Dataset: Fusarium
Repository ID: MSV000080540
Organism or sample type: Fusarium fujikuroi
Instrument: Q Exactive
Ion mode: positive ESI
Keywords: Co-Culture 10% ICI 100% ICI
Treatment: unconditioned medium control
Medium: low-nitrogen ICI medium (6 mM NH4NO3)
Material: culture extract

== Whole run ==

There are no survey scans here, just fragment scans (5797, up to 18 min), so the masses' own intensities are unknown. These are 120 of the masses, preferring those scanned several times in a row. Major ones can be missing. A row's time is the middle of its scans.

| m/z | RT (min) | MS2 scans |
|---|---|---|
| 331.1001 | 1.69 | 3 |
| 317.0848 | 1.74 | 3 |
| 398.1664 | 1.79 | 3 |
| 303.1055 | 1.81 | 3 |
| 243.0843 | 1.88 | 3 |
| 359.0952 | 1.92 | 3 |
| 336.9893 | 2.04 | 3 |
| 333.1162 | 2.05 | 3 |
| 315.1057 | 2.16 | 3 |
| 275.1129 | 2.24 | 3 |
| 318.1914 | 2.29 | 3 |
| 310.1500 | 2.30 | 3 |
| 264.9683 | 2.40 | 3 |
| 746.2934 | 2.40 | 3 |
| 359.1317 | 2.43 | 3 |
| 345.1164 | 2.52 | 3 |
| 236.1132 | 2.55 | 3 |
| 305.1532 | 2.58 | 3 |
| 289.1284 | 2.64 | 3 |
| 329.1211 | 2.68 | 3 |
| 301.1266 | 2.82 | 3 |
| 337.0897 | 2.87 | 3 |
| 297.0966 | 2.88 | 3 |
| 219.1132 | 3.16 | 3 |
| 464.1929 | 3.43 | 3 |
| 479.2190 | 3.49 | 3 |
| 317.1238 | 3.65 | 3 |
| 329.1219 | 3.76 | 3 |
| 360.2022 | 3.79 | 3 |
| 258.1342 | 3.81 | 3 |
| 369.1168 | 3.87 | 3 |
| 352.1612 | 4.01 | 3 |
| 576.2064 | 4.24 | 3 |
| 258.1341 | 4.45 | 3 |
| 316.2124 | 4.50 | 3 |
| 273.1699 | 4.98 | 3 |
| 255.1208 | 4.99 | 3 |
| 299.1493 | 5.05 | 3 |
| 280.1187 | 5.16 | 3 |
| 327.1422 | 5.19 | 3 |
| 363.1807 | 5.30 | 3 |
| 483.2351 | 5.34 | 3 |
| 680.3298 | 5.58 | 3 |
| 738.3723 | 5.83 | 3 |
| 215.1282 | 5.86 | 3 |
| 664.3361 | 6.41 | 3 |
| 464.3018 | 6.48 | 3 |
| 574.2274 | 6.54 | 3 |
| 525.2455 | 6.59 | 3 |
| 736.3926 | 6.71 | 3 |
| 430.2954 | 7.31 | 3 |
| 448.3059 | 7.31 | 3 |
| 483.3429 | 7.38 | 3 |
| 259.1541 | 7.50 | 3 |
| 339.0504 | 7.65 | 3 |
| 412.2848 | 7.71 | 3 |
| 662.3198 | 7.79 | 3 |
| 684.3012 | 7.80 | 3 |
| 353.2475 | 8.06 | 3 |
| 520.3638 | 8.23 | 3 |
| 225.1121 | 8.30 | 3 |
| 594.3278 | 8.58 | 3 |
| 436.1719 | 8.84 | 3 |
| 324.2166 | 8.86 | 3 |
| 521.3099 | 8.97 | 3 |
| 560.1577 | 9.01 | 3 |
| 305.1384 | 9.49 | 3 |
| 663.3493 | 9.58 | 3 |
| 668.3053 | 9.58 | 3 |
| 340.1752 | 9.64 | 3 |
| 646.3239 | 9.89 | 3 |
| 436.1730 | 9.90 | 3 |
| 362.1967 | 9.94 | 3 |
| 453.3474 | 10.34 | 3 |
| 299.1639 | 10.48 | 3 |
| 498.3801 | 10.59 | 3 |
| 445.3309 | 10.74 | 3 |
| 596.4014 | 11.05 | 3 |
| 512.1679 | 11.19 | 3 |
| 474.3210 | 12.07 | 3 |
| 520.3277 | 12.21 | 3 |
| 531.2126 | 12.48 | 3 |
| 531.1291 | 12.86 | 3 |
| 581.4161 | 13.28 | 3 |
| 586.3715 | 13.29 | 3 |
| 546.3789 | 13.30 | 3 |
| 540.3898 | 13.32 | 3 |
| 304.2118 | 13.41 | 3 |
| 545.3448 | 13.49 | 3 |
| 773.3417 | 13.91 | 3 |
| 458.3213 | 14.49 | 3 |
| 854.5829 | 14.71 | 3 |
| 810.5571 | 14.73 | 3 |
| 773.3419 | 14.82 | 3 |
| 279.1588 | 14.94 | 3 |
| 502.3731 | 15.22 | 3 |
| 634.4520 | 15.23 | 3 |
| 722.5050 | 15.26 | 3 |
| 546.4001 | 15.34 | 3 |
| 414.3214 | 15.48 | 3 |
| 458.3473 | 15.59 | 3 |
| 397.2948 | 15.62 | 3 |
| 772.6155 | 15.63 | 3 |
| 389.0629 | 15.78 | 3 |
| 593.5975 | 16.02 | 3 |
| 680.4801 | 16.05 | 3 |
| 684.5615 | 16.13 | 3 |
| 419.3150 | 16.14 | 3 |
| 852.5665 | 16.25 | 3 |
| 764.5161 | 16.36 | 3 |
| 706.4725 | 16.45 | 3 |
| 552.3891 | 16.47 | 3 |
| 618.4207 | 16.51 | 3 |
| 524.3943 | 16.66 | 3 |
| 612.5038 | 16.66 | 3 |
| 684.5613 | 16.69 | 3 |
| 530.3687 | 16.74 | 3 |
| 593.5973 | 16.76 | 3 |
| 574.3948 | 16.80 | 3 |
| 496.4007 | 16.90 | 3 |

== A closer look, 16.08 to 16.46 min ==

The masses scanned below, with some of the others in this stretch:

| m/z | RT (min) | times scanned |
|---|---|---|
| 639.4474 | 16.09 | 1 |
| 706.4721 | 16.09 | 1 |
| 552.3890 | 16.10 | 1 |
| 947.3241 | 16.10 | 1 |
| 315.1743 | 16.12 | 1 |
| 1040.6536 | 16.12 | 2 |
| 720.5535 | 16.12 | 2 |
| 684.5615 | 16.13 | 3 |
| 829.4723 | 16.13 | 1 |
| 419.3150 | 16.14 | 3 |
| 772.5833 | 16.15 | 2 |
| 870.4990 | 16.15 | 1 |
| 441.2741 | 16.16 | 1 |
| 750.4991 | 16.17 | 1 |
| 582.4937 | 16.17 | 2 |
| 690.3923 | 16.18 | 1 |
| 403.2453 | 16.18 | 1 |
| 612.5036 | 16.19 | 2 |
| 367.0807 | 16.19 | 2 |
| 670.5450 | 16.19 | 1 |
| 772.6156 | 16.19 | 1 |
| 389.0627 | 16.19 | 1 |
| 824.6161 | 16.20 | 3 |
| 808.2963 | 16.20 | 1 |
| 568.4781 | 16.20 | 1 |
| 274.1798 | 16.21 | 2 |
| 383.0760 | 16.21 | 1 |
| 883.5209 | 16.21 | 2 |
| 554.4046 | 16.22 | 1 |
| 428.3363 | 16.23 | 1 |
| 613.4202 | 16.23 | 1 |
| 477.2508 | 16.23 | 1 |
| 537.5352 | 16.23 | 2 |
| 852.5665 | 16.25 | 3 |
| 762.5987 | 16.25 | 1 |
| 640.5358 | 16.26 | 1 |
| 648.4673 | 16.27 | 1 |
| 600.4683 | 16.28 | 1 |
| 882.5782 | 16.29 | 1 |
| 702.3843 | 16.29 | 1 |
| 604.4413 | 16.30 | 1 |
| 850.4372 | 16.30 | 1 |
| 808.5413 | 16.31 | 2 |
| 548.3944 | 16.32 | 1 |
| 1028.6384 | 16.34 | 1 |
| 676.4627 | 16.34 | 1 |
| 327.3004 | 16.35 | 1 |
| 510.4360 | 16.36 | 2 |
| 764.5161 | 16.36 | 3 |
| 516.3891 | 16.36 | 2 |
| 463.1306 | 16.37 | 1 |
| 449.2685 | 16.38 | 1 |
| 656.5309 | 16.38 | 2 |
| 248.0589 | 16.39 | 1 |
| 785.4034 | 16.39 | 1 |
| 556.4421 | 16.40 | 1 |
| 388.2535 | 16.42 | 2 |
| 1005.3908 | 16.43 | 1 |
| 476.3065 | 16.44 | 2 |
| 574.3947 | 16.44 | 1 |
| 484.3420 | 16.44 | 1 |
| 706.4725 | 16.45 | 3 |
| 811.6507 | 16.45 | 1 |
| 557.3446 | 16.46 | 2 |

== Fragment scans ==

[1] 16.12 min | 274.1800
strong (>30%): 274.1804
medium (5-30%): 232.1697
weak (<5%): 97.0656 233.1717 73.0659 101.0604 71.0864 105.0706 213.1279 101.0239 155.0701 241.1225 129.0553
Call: Level 4: C17H23NO2 | [M+H]+.
Assigned peaks: 71.0864 = C5H11+; 73.0659 = C4H9O+; 97.0656 = C6H9O+; 101.0604 = C5H9O2+; 105.0706 = C8H9+; 213.1279 = C15H17O+ loss of C2H7NO; 232.1697 = C15H22NO+ loss of C2H2O; 274.1804 = C17H24NO2+ (precursor)

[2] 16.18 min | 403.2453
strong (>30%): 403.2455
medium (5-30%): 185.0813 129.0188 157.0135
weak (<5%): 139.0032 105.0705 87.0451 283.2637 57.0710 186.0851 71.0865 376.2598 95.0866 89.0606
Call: Small ions: 105.0705 C8H9+, 95.0866 C7H11+, 89.0606 C4H9O2+, 87.0451 C4H7O2+, 71.0865 C5H11+, 57.0710 C4H9+. Candidate ion formulas, none certain: C24H35O5+ 0.20; C22H36NaO5+ 0.09. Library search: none.

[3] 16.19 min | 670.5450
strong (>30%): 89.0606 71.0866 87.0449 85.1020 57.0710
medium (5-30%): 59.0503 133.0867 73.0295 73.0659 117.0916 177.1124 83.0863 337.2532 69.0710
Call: C35H76NO10+; most likely C35H72O10 as [M+NH4]+. No structure assigned. Estimated probability 0.95.
Assigned peaks: 57.0710 = C4H9+; 59.0503 = C3H7O+; 69.0710 = C5H9+; 71.0866 = C5H11+; 73.0295 = C3H5O2+; 73.0659 = C4H9O+; 83.0863 = C6H11+; 85.1020 = C6H13+; 87.0449 = C4H7O2+; 117.0916 = C6H13O2+; 337.2532 = C24H33O+
Possible structures for C35H72O10 [M+NH4]+ (probability): CCCCCCCCCCCCOCC(C)OCC(C)OCC(C)OCC(C)OCC(C)OCCOCCOCCOCCO (0.07); CCCCCCCCCCCCOCCOCCOCCOCCOCCOCCOCCOCCOCCOCCCCC (0.07); CCCCCCCCCCCCOCCOCCOCCOCCOC(C)COC(C)COC(C)COC(C)COC(C)CO (0.05); CCCCCCCCCCCCOCCOCCOCCOCCOCCOCCOCCOCCOCCOCC(C)CC (0.05); other (0.76)

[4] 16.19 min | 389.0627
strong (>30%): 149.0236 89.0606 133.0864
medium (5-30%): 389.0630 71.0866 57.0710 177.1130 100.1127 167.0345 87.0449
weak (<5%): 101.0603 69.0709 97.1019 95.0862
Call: Small ions: 100.1127 C6H14N+, 89.0606 C4H9O2+, 87.0449 C4H7O2+, 71.0866 C5H11+, 57.0710 C4H9+. Commonly read as 89.0606 (polyethylene glycol unit), though other structures fit. Candidate ion formulas, none certain: C15H18O10P+ 0.27; C18H17N2O4S2+ 0.13. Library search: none.

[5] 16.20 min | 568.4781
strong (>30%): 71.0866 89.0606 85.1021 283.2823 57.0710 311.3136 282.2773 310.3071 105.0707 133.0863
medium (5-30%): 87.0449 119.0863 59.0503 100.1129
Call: [M+NH4]+ of C30H62O8; a weak lead is CCCCCCCCCCCCCCCCOCCOCCOCCOCCOCCOCCOCCO or something close to it. Estimated probability 0.51.
Assigned peaks: 57.0710 = C4H9+; 59.0503 = C3H7O+; 71.0866 = C5H11+; 85.1021 = C6H13+; 87.0449 = C4H7O2+; 105.0707 = C8H9+; 119.0863 = C9H11+
Possible structures for C30H62O8 [M+NH4]+ (probability): CCCCCCCCCCCCCCCCOCCOCCOCCOCCOCCOCCOCCO (0.18); CCCCCCCCCCCCOCC(C)OCC(C)OCC(C)OCC(C)OCCOCCOCCO (0.08); CCCCCCCCCCCCCCOCC(C)OCC(C)OCCOCCOCCOCCOCCO (0.04); CCCCCCCCCCCCCCCOCC(C)OCCOCCOCCOCCOCCOCCO (0.03); other (0.67)

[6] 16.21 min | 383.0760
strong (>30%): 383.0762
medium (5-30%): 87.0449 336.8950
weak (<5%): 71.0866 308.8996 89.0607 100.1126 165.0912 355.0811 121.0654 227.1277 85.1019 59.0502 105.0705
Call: Best ion formula, uncertain: C20H15O8+.

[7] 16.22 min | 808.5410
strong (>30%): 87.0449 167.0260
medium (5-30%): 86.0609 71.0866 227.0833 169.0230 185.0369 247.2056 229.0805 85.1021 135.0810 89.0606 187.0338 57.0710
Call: Best ion formula, uncertain: C41H78NO14+. Estimated probability 0.51.
Assigned peaks: 57.0710 = C4H9+; 71.0866 = C5H11+; 85.1021 = C6H13+; 87.0449 = C4H7O2+; 89.0606 = C4H9O2+; 135.0810 = C9H11O+; 247.2056 = C17H27O+
Possible structures for C41H74O14 [M+NH4]+ (probability): CCCCCCCCCc1ccc(OCCOCCOCCOCCOCCOCCOCCOCCOCCOCCOCCOCCOC(C)=O)cc1 (0.43); other (0.57)

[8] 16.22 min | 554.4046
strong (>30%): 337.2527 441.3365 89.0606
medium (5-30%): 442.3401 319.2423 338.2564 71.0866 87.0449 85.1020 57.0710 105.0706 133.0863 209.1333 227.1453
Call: C31H56NO7+; most likely C31H52O7 as [M+NH4]+. No structure assigned. Estimated probability 0.85. Class: Steroids and steroid derivatives.
Assigned peaks: 57.0710 = C4H9+; 71.0866 = C5H11+; 85.1020 = C6H13+; 87.0449 = C4H7O2+; 105.0706 = C8H9+; 209.1333 = C16H17+; 441.3365 = C29H45O3+

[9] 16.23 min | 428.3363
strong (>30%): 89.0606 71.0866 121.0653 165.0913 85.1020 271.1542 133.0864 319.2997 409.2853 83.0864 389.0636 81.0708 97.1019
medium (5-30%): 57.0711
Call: Best ion formula, uncertain: C24H46NO5+. Estimated probability 0.82.
Assigned peaks: 57.0711 = C4H9+; 71.0866 = C5H11+; 81.0708 = C6H9+; 83.0864 = C6H11+; 85.1020 = C6H13+; 97.1019 = C7H13+; 121.0653 = C8H9O+; 165.0913 = C10H13O2+; 271.1542 = C14H23O5+; 319.2997 = C22H39O+

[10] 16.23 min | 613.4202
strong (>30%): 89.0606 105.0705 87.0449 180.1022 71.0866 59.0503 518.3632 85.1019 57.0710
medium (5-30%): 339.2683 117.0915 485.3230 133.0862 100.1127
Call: C36H57N2O6+; most likely C36H53NO6 as [M+NH4]+. No structure assigned. Estimated probability 0.97. Class: Steroids and steroid derivatives.
Assigned peaks: 57.0710 = C4H9+; 59.0503 = C3H7O+; 71.0866 = C5H11+; 85.1019 = C6H13+; 87.0449 = C4H7O2+; 100.1127 = C6H14N+; 105.0705 = C8H9+; 117.0915 = C6H13O2+; 180.1022 = C10H14NO2+; 339.2683 = C24H35O+; 518.3632 = C34H48NO3+

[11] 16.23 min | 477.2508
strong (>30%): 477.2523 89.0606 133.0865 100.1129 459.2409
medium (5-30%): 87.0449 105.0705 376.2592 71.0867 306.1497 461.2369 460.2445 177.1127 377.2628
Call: Losses from the precursor: H2O to 459.2409. Candidate ion formulas, none certain: C25H38N2O5P+ 0.70. If right, neutral C25H37N2O5P, [M+H]+. Under C25H38N2O5P+: assigned ions: 459.2409 C25H36N2O4P+, 105.0705 C8H9+, 100.1129 C6H14N+, 87.0449 C4H7O2+, 71.0867 C5H11+. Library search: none.

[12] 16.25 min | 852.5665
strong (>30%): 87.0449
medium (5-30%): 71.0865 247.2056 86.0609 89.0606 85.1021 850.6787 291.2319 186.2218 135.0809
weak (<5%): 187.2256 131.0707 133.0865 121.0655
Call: C43H82NO15+; most likely C43H78O15 as [M+NH4]+. No structure assigned. This scan alone may not settle the call. Estimated probability 0.89.
Assigned peaks: 71.0865 = C5H11+; 85.1021 = C6H13+; 87.0449 = C4H7O2+; 89.0606 = C4H9O2+; 131.0707 = C6H11O3+; 135.0809 = C9H11O+; 186.2218 = C12H28N+; 247.2056 = C17H27O+; 291.2319 = C19H31O2+
Possible structures for C43H78O15 [M+NH4]+ (probability): CCCCCCCCCc1ccc(OCCOCCOCCOCCOCCOCCOCCOCCOCCOCCOCCOCCOCCOC(C)=O)cc1 (in silico) (0.15); CCCCCCCCCc1ccc(OCCOCCOCCOCCOCCOCCOCCOCCOCCOCCOCCOCCOCCC(=O)OC)cc1 (0.03); other (0.82)

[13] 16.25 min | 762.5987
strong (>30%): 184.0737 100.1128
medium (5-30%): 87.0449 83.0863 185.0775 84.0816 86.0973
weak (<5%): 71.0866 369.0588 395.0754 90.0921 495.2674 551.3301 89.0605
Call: phosphatidylcholine; PC 34:0; C42H84NO8P; [M+H]+.
Assigned peaks: 71.0866 = C5H11+; 83.0863 = C6H11+; 84.0816 = C5H10N+; 86.0973 = C5H12N+; 87.0449 = C4H7O2+; 100.1128 = C6H14N+; 184.0737 = C5H15NO4P+

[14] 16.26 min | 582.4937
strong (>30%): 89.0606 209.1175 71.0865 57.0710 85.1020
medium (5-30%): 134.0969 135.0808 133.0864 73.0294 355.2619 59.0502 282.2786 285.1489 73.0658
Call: Best ion formula, uncertain: C31H68NO8+. Estimated probability 0.76.
Assigned peaks: 57.0710 = C4H9+; 59.0502 = C3H7O+; 71.0865 = C5H11+; 73.0294 = C3H5O2+; 73.0658 = C4H9O+; 85.1020 = C6H13+; 135.0808 = C9H11O+; 209.1175 = C12H17O3+; 282.2786 = C18H36NO+

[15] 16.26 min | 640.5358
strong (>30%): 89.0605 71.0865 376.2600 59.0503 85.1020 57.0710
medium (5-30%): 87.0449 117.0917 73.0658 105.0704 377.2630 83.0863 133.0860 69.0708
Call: C34H74NO9+; most likely C34H70O9 as [M+NH4]+. No structure assigned. Estimated probability 0.94.
Assigned peaks: 57.0710 = C4H9+; 59.0503 = C3H7O+; 69.0708 = C5H9+; 71.0865 = C5H11+; 73.0658 = C4H9O+; 83.0863 = C6H11+; 85.1020 = C6H13+; 87.0449 = C4H7O2+; 105.0704 = C8H9+; 117.0917 = C6H13O2+
Possible structures for C34H70O9 [M+NH4]+ (probability): CCCCCCCCCCCCCCCCCCOCCOCCOCCOCCOCCOCCOCCOCCO (0.07); CCCCCCCCCCCCCOCC(C)OCC(C)OCC(C)OCC(C)OCC(C)OCCOCCOCCO (0.05); CCCCCCCCCCCCCCOCC(C)OCC(C)OCC(C)OCC(C)OCCOCCOCCOCCO (0.04); CCCCCCCCCCCCOCC(C)OCC(C)OCC(C)OCC(C)OCC(C)OCC(C)OCCOCCO (0.04); other (0.80)

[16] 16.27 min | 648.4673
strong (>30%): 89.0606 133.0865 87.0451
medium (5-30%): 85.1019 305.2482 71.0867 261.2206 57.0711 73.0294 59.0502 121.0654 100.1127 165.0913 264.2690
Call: Composition C34H66NO10+; not identified further. Estimated probability 0.97. Class: Phenol ethers.
Assigned peaks: 57.0711 = C4H9+; 59.0502 = C3H7O+; 71.0867 = C5H11+; 73.0294 = C3H5O2+; 85.1019 = C6H13+; 87.0451 = C4H7O2+; 121.0654 = C8H9O+; 165.0913 = C10H13O2+; 261.2206 = C18H29O+; 264.2690 = C18H34N+; 305.2482 = C20H33O2+

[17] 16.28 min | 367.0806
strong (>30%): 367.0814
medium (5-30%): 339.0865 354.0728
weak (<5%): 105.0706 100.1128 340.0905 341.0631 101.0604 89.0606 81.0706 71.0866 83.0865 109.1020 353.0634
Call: Losses from the precursor: CO to 339.0865. Small ions: 105.0706 C8H9+, 101.0604 C5H9O2+, 100.1128 C6H14N+, 89.0606 C4H9O2+, 83.0865 C6H11+, 81.0706 C6H9+, 71.0866 C5H11+. Formula: undetermined. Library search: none.

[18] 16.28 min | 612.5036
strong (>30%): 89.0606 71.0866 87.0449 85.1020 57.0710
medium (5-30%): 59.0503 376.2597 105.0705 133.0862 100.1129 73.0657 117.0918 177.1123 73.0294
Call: [M+NH4]+ of C32H66O9; a weak lead is CCCCCCCCCCCCCCCCOCCOCCOCCOCCOCCOCCOCCOCCO or something close to it. Estimated probability 0.52.
Assigned peaks: 57.0710 = C4H9+; 59.0503 = C3H7O+; 71.0866 = C5H11+; 73.0294 = C3H5O2+; 73.0657 = C4H9O+; 85.1020 = C6H13+; 87.0449 = C4H7O2+; 105.0705 = C8H9+; 117.0918 = C6H13O2+
Possible structures for C32H66O9 [M+NH4]+ (probability): CCCCCCCCCCCCCCCCOCCOCCOCCOCCOCCOCCOCCOCCO (0.24); CCCCCCCCCCCCCCOCC(C)OCC(C)OCCOCCOCCOCCOCCOCCO (0.08); CCCCCCCCCCCCCCCOCC(C)OCCOCCOCCOCCOCCOCCOCCO (0.03); other (0.65)

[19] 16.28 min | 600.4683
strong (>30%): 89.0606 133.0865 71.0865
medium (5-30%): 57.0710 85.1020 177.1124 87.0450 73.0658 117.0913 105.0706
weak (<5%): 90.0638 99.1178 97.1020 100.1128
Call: [M+NH4]+, C30H62O10, C(COCCOCCOCCOCCOCCOCCCCCCCCCCCC)OCCOCCOCCO, Polidocanol [level 2] The spectrum does not place double bonds or branches.
Assigned peaks: 57.0710 = C4H9+; 71.0865 = C5H11+; 73.0658 = C4H9O+; 85.1020 = C6H13+; 87.0450 = C4H7O2+; 89.0606 = C4H9O2+; 97.1020 = C7H13+; 99.1178 = C7H15+; 117.0913 = C6H13O2+; 133.0865 = C6H13O3+; 177.1124 = C8H17O4+

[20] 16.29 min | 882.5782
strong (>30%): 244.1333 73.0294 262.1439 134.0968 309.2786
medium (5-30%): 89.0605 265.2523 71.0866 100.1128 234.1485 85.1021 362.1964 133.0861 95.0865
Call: Small ions: 134.0968 C9H12N+, 100.1128 C6H14N+, 95.0865 C7H11+, 89.0605 C4H9O2+, 85.1021 C6H13+, 73.0294 C3H5O2+, 71.0866 C5H11+. Commonly read as 89.0605 (polyethylene glycol unit), though other structures fit. Formula: undetermined. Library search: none.

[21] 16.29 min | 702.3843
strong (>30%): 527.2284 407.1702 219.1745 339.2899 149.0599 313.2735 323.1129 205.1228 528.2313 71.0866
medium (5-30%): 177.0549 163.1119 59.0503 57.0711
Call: C38H56NO11+; most likely C38H52O11 as [M+NH4]+. No structure assigned. Estimated probability 0.80.
Assigned peaks: 57.0711 = C4H9+; 59.0503 = C3H7O+; 71.0866 = C5H11+; 149.0599 = C9H9O2+; 163.1119 = C11H15O+; 177.0549 = C10H9O3+; 205.1228 = C13H17O2+; 219.1745 = C15H23O+; 313.2735 = C19H37O3+; 323.1129 = C16H19O7+; 339.2899 = C21H39O3+; 407.1702 = C21H27O8+; 527.2284 = C29H35O9+

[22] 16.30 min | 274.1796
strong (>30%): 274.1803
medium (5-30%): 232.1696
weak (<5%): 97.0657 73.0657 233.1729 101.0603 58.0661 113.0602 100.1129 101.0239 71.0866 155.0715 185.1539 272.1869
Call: C17H24NO2+; most likely C17H23NO2 as [M+H]+. No structure assigned. This scan alone may not settle the call. Estimated probability 0.77.
Assigned peaks: 58.0661 = C3H8N+; 71.0866 = C5H11+; 73.0657 = C4H9O+; 97.0657 = C6H9O+; 100.1129 = C6H14N+; 101.0603 = C5H9O2+; 113.0602 = C6H9O2+; 185.1539 = C11H21O2+ loss of C6H3N; 232.1696 = C15H22NO+ loss of C2H2O; 274.1803 = C17H24NO2+ (precursor)

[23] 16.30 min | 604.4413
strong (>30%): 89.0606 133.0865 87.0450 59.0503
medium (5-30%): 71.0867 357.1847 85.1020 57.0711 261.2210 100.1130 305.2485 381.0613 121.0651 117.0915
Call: C32H62NO9+; most likely C32H58O9 as [M+NH4]+. No structure assigned. Estimated probability 0.95.
Assigned peaks: 59.0503 = C3H7O+; 71.0867 = C5H11+; 85.1020 = C6H13+; 87.0450 = C4H7O2+; 117.0915 = C6H13O2+; 121.0651 = C8H9O+; 261.2210 = C18H29O+; 305.2485 = C20H33O2+
Possible structures for C32H58O9 [M+NH4]+ (probability): CCCCCCCCCCc1ccc(OCCOCCOCCOCCOCCOCCOCCOCCO)cc1 (in silico) (0.17); other (0.83)

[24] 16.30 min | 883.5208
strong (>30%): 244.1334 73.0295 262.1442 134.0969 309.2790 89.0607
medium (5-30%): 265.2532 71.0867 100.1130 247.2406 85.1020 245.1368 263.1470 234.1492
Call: Small ions: 134.0969 C9H12N+, 100.1130 C6H14N+, 89.0607 C4H9O2+, 85.1020 C6H13+, 73.0295 C3H5O2+, 71.0867 C5H11+. Commonly read as 89.0607 (polyethylene glycol unit), though other structures fit. Formula: undetermined. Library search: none.

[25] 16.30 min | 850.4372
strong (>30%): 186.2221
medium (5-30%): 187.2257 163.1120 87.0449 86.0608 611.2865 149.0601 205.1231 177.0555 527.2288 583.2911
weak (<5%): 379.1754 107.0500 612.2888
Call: Small ions: 87.0449 C4H7O2+, 86.0608 C4H8NO+. Formula: undetermined. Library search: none.

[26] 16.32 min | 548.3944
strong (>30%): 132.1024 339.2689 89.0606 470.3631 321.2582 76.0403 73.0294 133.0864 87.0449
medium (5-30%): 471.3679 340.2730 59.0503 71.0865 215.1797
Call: C32H54NO6+; most likely C32H53NO6 as [M+H]+. No structure assigned. Estimated probability 0.98.
Assigned peaks: 59.0503 = C3H7O+; 71.0865 = C5H11+; 73.0294 = C3H5O2+; 76.0403 = C2H6NO2+; 87.0449 = C4H7O2+; 132.1024 = C6H14NO2+; 215.1797 = C16H23+; 339.2689 = C24H35O+; 470.3631 = C30H48NO3+ loss of C2H6O3

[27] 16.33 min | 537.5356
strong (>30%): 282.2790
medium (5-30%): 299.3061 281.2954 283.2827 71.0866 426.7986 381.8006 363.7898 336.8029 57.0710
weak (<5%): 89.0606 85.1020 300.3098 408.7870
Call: [M+H]+ of C34H68N2O2; a weak lead is N-[2-(hexadecanoylamino)ethyl]hexadecanamide, CCCCCCCCCCCCCCCC(=O)NCCNC(=O)CCCCCCCCCCCCCCC or something close to it. Estimated probability 0.64.
Assigned peaks: 57.0710 = C4H9+; 71.0866 = C5H11+; 85.1020 = C6H13+; 281.2954 = C18H37N2+; 282.2790 = C18H36NO+; 299.3061 = C18H39N2O+

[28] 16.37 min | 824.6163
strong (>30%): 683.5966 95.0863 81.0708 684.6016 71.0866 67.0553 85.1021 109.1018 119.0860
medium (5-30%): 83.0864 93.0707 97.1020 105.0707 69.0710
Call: Composition C47H87NO8P+; not identified further. Estimated probability 0.99.
Assigned peaks: 67.0553 = C5H7+; 69.0710 = C5H9+; 71.0866 = C5H11+; 81.0708 = C6H9+; 83.0864 = C6H11+; 85.1021 = C6H13+; 93.0707 = C7H9+; 95.0863 = C7H11+; 97.1020 = C7H13+; 105.0707 = C8H9+; 109.1018 = C8H13+; 119.0860 = C9H11+; 683.5966 = C45H79O4+

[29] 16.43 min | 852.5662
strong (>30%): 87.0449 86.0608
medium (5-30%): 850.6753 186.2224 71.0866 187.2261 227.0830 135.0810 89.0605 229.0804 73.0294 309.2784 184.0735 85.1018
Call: Small ions: 89.0605 C4H9O2+, 87.0449 C4H7O2+, 86.0608 C4H8NO+, 85.1018 C6H13+, 73.0294 C3H5O2+, 71.0866 C5H11+. Formula: undetermined. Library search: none.

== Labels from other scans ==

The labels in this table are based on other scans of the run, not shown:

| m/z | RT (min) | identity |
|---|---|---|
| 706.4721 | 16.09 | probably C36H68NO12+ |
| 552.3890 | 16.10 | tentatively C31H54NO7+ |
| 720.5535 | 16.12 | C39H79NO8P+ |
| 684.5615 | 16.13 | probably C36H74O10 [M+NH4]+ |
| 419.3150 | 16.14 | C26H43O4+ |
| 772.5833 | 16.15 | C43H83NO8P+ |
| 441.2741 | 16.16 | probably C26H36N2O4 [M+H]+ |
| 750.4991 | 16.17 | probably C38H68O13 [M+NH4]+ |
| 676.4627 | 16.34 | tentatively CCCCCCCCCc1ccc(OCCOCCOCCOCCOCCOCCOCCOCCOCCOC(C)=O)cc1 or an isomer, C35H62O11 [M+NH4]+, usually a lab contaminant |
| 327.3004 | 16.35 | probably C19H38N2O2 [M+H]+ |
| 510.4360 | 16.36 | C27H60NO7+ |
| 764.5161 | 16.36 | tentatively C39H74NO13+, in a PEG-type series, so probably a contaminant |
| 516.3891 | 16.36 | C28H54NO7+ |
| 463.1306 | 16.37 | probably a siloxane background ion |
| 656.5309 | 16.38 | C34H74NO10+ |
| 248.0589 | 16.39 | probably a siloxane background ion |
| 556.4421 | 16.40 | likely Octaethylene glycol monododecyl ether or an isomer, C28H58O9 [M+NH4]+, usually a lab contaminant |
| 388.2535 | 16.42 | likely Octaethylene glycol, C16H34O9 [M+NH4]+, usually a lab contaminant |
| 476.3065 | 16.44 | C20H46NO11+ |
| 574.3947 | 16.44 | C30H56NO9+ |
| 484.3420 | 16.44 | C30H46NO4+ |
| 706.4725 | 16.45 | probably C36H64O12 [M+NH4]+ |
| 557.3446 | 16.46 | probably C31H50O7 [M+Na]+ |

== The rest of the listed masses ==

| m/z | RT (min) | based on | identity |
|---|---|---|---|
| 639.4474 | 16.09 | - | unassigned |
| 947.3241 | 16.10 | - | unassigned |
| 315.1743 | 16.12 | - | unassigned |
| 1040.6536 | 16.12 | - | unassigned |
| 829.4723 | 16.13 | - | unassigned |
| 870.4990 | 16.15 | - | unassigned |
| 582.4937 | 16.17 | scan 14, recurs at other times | tentatively C31H68NO8+ (perhaps background, or a peak's tail) |
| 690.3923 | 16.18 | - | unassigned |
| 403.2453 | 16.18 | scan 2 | unassigned |
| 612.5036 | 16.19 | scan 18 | tentatively CCCCCCCCCCCCCCCCOCCOCCOCCOCCOCCOCCOCCOCCO or an isomer, C32H66O9 [M+NH4]+, usually a lab contaminant |
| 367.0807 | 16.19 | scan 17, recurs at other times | unassigned (perhaps background, or a peak's tail) |
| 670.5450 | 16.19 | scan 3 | probably C35H72O10 [M+NH4]+ |
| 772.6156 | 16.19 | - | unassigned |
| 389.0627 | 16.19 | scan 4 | unassigned |
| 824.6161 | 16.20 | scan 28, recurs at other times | C47H87NO8P+ (perhaps background, or a peak's tail) |
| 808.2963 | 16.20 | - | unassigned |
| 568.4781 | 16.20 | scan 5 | tentatively CCCCCCCCCCCCCCCCOCCOCCOCCOCCOCCOCCOCCO or an isomer, C30H62O8 [M+NH4]+, usually a lab contaminant |
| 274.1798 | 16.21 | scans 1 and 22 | probably C17H23NO2 [M+H]+ |
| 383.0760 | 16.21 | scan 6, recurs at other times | tentatively C20H15O8+ (perhaps background, or a peak's tail) |
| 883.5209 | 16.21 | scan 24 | unassigned |
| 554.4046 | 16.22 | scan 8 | probably C31H52O7 [M+NH4]+ |
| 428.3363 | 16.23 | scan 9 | tentatively C24H46NO5+ |
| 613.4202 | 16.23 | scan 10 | probably C36H53NO6 [M+NH4]+ |
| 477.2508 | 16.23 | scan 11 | unassigned |
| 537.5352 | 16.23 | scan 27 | tentatively N-[2-(hexadecanoylamino)ethyl]hexadecanamide or an isomer, C34H68N2O2 [M+H]+, usually a lab contaminant |
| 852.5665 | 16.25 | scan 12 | probably C43H78O15 [M+NH4]+, in a PEG-type series, so probably a contaminant |
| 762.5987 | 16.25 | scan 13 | PC 34:0, C42H84NO8P [M+H]+ |
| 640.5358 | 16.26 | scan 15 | probably C34H70O9 [M+NH4]+ |
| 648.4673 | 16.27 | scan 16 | C34H66NO10+ |
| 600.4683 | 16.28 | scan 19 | putatively Polidocanol or an isomer, C30H62O10 [M+NH4]+, usually a lab contaminant |
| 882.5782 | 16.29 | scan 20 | unassigned |
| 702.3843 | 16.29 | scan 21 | probably C38H52O11 [M+NH4]+ |
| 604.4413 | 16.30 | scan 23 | probably C32H58O9 [M+NH4]+ |
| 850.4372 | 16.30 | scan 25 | unassigned |
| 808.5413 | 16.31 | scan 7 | tentatively C41H78NO14+, in a PEG-type series, so probably a contaminant |
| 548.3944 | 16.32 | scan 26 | probably C32H53NO6 [M+H]+ |
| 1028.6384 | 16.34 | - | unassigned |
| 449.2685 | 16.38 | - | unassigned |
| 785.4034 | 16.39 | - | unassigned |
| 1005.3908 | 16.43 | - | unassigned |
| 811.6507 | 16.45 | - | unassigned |